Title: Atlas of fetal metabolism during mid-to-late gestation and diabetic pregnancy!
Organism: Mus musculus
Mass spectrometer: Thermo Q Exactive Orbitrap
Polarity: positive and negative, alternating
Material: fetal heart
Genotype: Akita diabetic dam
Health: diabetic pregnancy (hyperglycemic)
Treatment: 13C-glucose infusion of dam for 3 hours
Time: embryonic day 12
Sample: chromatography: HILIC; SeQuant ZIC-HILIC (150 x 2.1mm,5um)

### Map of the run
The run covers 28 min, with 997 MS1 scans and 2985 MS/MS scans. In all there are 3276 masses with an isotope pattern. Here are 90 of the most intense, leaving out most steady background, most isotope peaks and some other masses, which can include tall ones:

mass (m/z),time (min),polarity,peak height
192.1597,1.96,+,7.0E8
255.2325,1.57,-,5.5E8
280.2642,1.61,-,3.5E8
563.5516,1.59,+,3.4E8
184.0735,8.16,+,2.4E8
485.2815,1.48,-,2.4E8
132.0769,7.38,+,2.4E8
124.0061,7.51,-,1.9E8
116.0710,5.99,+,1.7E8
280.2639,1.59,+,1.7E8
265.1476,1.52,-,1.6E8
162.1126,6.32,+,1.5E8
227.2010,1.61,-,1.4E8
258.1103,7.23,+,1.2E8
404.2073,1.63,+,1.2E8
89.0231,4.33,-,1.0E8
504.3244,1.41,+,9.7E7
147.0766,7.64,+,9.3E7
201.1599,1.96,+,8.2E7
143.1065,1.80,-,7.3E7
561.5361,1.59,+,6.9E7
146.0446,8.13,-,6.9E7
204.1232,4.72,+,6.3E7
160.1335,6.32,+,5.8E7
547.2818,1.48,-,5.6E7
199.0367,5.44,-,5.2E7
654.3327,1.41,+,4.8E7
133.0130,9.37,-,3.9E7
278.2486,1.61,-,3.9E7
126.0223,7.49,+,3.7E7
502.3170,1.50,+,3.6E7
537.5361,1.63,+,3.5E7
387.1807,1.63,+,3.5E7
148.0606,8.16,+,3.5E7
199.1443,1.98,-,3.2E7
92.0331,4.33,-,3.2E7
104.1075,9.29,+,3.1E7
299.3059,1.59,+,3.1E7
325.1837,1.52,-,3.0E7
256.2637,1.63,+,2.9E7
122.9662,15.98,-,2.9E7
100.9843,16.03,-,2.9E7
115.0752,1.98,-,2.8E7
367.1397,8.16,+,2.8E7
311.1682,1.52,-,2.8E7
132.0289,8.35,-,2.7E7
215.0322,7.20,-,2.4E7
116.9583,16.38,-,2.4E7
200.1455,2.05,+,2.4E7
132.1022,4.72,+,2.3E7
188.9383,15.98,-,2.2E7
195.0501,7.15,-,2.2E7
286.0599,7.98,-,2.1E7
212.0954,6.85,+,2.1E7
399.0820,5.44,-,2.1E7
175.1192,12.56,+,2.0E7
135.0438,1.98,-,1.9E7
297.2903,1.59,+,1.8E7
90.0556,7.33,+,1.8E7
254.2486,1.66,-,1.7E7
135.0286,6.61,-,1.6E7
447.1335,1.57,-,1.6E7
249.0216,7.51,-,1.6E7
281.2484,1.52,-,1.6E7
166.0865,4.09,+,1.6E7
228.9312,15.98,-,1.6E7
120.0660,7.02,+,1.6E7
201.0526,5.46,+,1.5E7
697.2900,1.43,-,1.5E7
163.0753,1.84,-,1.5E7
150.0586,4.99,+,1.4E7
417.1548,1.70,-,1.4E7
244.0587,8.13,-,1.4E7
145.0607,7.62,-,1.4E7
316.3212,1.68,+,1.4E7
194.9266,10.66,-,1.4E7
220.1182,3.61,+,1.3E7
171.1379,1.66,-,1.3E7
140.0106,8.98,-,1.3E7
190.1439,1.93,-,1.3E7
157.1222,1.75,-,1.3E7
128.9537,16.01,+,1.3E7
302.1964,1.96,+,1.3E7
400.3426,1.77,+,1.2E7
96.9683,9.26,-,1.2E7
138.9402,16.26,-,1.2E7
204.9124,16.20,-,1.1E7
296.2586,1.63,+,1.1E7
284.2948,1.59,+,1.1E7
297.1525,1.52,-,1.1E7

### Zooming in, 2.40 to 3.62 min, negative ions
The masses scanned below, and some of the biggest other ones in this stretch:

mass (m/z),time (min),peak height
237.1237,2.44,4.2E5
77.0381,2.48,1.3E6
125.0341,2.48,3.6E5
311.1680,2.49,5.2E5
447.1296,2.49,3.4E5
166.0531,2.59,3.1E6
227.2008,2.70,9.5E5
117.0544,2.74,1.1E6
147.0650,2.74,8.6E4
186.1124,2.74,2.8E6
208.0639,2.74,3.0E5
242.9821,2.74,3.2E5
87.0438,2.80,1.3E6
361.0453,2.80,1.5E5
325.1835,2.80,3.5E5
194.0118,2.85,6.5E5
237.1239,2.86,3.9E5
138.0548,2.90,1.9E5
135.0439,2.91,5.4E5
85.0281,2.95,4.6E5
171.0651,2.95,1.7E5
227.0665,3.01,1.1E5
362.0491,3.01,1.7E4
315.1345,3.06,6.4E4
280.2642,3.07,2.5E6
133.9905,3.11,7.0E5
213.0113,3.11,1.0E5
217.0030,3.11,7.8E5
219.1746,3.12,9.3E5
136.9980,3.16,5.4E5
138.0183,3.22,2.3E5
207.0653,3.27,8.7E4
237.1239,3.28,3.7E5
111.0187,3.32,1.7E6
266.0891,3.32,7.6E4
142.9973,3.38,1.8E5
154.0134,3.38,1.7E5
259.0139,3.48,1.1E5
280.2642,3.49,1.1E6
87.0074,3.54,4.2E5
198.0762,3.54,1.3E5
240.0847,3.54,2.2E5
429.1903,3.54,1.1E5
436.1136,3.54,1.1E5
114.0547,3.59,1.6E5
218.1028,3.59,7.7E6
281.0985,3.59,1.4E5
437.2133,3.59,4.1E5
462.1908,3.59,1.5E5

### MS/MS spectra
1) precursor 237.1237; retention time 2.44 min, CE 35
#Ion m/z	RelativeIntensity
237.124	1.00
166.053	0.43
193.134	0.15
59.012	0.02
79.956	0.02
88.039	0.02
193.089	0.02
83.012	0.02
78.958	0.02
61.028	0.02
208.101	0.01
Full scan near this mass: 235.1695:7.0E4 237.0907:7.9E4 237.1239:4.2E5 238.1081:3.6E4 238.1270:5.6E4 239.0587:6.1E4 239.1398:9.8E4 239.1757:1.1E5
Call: Tentative composition C12H17N2O3-. This scan alone may not settle the call.

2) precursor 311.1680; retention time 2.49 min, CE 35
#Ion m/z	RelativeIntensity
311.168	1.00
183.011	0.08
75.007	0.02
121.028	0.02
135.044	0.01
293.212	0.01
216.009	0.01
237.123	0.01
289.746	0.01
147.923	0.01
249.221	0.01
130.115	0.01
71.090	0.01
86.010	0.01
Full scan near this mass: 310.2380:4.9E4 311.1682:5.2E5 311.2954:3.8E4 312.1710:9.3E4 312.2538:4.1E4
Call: Tentative composition C17H27O3S-. This scan alone may not settle the call.

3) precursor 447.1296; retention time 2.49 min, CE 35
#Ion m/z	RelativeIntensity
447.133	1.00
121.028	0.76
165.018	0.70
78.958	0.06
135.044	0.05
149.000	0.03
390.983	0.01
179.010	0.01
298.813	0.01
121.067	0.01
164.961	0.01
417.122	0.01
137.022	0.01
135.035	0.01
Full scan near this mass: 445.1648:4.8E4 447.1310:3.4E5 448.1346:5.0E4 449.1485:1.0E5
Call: Tentative formulas, best first: C16H24N4O9P-, score 0.41. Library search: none.

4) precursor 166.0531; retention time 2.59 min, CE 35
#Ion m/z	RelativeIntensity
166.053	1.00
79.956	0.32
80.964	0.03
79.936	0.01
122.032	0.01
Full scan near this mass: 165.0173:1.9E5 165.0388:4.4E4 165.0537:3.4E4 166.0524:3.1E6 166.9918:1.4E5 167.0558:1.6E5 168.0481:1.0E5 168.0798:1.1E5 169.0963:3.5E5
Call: Likely inorganic or metal-containing ion. This scan alone may not settle the call.

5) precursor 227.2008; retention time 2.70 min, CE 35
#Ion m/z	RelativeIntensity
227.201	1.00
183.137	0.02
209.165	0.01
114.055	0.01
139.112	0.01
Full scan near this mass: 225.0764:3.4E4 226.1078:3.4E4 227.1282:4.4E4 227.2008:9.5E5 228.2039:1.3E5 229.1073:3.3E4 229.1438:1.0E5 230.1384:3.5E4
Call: Tentative composition C14H27O2-. This scan alone may not settle the call.

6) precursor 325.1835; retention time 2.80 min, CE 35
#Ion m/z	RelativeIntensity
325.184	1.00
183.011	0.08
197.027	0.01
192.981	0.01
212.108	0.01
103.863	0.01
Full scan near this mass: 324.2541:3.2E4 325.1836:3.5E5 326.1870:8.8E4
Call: Tentatively Dodecylbenzenesulfonic acid, CCCCCCCCCCCCc1ccc(S(=O)(=O)O)cc1 or a related isomer (C18H30O3S, [M-H]-).

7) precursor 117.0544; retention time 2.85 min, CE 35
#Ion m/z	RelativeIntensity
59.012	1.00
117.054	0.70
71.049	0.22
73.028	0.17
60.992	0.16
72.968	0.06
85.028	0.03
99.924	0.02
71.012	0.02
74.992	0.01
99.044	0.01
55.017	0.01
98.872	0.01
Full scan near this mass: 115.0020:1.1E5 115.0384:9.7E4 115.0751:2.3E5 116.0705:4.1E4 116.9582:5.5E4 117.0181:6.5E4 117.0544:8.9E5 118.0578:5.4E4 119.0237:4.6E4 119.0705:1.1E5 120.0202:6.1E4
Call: Neutral losses: CH2O2 to 71.049, C4H8 to 60.992. No confident formula. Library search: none.

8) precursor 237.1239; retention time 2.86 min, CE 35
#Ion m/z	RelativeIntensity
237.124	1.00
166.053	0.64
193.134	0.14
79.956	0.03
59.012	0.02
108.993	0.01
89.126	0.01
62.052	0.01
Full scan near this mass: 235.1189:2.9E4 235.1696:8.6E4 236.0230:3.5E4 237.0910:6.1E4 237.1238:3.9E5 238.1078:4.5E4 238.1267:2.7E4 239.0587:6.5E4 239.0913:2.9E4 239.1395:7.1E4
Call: Tentative composition C12H17N2O3-. This scan alone may not settle the call.

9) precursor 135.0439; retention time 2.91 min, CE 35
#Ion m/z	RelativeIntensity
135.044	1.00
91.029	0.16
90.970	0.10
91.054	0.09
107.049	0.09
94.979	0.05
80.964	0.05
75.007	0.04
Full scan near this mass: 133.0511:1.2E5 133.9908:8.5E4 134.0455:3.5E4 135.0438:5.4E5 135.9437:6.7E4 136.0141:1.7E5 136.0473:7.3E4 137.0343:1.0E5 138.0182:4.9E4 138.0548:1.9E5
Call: Neutral losses: CO to 107.049, CO2 to 91.054. No confident formula. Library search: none.

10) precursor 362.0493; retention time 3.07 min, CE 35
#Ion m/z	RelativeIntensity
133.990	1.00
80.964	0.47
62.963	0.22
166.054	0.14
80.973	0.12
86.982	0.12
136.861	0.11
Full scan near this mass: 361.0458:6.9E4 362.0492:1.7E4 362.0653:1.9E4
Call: Likely inorganic or metal-containing ion. The spectrum may be mixed.

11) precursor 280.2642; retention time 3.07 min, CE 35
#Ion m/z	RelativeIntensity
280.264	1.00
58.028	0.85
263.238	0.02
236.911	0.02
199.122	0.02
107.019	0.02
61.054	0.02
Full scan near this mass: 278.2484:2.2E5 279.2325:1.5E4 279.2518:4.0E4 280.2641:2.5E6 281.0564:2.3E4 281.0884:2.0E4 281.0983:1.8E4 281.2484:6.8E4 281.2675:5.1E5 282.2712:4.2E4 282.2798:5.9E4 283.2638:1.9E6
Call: Tentative composition C18H34NO-.

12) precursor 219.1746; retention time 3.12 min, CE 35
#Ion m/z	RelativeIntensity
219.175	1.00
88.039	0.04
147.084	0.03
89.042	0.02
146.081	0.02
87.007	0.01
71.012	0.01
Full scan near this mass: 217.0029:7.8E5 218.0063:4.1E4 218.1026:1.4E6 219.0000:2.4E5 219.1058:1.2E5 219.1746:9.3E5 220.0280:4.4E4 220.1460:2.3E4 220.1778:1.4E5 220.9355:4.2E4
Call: Tentative composition C15H23O-. The call may need more than this one scan.

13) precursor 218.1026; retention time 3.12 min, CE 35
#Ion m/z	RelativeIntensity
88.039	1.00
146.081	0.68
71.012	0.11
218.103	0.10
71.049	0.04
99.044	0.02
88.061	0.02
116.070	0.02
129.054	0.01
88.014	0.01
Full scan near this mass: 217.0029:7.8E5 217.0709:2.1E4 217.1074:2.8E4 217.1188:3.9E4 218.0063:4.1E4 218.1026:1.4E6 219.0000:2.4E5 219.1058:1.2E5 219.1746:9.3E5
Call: C9H17NO5, seen as [M-H]-; assigned to pantothenic acid, CC(C)(CO)C(O)C(=O)NCCC(=O)O.

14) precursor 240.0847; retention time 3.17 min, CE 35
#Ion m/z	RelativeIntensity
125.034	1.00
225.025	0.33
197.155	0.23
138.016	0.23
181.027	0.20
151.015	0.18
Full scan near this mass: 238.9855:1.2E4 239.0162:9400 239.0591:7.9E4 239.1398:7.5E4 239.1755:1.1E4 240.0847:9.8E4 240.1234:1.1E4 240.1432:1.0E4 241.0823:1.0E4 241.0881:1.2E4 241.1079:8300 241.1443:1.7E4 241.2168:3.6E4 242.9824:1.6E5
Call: Comes out with scan 13, and the two masses fit one molecule, C9H17NO5, as [M-H]- there and [M+Na-2H]- here. So this ion is probably C9H15NNaO5-.

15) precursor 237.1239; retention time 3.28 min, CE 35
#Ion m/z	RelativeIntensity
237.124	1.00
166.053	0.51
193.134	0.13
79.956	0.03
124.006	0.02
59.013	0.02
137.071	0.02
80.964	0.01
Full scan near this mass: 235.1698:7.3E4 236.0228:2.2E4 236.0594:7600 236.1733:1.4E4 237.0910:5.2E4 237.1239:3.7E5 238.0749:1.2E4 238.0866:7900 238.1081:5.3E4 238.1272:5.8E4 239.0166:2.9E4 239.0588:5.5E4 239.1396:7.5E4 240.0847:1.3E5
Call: Tentative composition C12H17N2O3-. This scan alone may not settle the call.

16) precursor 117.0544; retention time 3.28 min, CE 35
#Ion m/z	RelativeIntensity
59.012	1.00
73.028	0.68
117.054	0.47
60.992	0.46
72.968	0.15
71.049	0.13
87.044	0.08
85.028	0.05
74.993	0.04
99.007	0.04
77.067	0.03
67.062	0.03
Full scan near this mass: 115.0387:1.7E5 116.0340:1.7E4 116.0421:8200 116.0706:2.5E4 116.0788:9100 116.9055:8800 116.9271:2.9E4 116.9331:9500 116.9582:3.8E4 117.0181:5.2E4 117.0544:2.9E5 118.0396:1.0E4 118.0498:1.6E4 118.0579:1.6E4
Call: Neutral losses: CH2O2 to 71.049, C4H8 to 60.992. No confident formula. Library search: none.

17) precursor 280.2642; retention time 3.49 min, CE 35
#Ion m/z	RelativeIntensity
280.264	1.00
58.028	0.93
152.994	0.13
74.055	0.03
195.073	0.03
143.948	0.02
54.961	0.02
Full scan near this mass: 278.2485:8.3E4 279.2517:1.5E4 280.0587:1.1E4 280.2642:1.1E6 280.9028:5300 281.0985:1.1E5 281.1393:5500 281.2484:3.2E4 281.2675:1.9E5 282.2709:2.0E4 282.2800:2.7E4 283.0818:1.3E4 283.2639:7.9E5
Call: Tentative composition C18H34NO-.

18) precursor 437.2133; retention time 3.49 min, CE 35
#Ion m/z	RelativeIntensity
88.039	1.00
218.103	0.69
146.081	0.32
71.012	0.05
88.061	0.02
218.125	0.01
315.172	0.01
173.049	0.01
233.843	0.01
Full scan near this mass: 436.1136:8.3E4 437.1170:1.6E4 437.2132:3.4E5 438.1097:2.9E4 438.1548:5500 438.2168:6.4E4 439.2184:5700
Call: This mass peaks at the same time as that of scan 13, and the two masses fit one molecule, C9H17NO5, as [M-H]- there and [2M-H]- here. The ion is then C18H33N2O10-.

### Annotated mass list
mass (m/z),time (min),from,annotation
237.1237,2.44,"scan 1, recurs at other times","tentatively C12H17N2O3- (perhaps background, or a peak's tail)"
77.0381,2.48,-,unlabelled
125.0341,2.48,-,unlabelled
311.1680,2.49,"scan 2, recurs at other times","tentatively C17H27O3S- (perhaps background, or a peak's tail)"
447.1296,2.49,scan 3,unlabelled
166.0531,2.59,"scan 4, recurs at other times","probably an inorganic or metal-containing ion (perhaps background, or a peak's tail)"
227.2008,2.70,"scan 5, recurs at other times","tentatively C14H27O2- (perhaps background, or a peak's tail)"
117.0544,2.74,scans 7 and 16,unlabelled
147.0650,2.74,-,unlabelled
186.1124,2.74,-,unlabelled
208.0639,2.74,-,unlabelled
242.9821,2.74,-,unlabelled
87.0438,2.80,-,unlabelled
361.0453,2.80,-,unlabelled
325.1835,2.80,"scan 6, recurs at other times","tentatively Dodecylbenzenesulfonic acid or an isomer, C18H30O3S [M-H]-, usually a lab contaminant (perhaps background, or a peak's tail)"
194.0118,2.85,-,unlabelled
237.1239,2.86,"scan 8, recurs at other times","tentatively C12H17N2O3- (perhaps background, or a peak's tail)"
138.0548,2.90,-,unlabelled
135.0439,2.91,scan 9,unlabelled
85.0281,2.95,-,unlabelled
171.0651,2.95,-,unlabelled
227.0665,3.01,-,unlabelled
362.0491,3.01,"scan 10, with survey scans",probably an isotope peak of 361.0453
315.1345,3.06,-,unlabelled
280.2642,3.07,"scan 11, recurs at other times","tentatively C18H34NO- (perhaps background, or a peak's tail)"
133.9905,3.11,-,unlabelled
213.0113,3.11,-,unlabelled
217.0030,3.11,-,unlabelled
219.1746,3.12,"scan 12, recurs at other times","tentatively C15H23O- (perhaps background, or a peak's tail)"
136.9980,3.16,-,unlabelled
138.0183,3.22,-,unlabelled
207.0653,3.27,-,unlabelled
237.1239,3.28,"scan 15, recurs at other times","tentatively C12H17N2O3- (perhaps background, or a peak's tail)"
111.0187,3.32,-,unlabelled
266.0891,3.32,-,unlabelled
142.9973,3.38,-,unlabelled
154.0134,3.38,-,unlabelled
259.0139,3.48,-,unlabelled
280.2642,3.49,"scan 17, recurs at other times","tentatively C18H34NO- (perhaps background, or a peak's tail)"
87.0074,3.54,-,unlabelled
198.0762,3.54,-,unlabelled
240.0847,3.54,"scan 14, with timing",probably [M+Na-2H]- of the molecule that gives 218.1028 (likely pantothenic acid)
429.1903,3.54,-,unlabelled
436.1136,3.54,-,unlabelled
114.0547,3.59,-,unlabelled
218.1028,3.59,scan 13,"likely pantothenic acid, C9H17NO5 [M-H]-"
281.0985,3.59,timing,probably [M+NO3]- of the molecule that gives 218.1028 (likely pantothenic acid)
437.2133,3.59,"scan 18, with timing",probably [2M-H]- of the molecule that gives 218.1028 (likely pantothenic acid)
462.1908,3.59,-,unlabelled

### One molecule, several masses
- At 3.59 min, 4 masses probably come from one molecule, likely pantothenic acid (C9H17NO5): 218.1028 [M-H]-, 281.0985 [M+NO3]-, 240.0847 [M+Na-2H]- and 437.2133 [2M-H]-.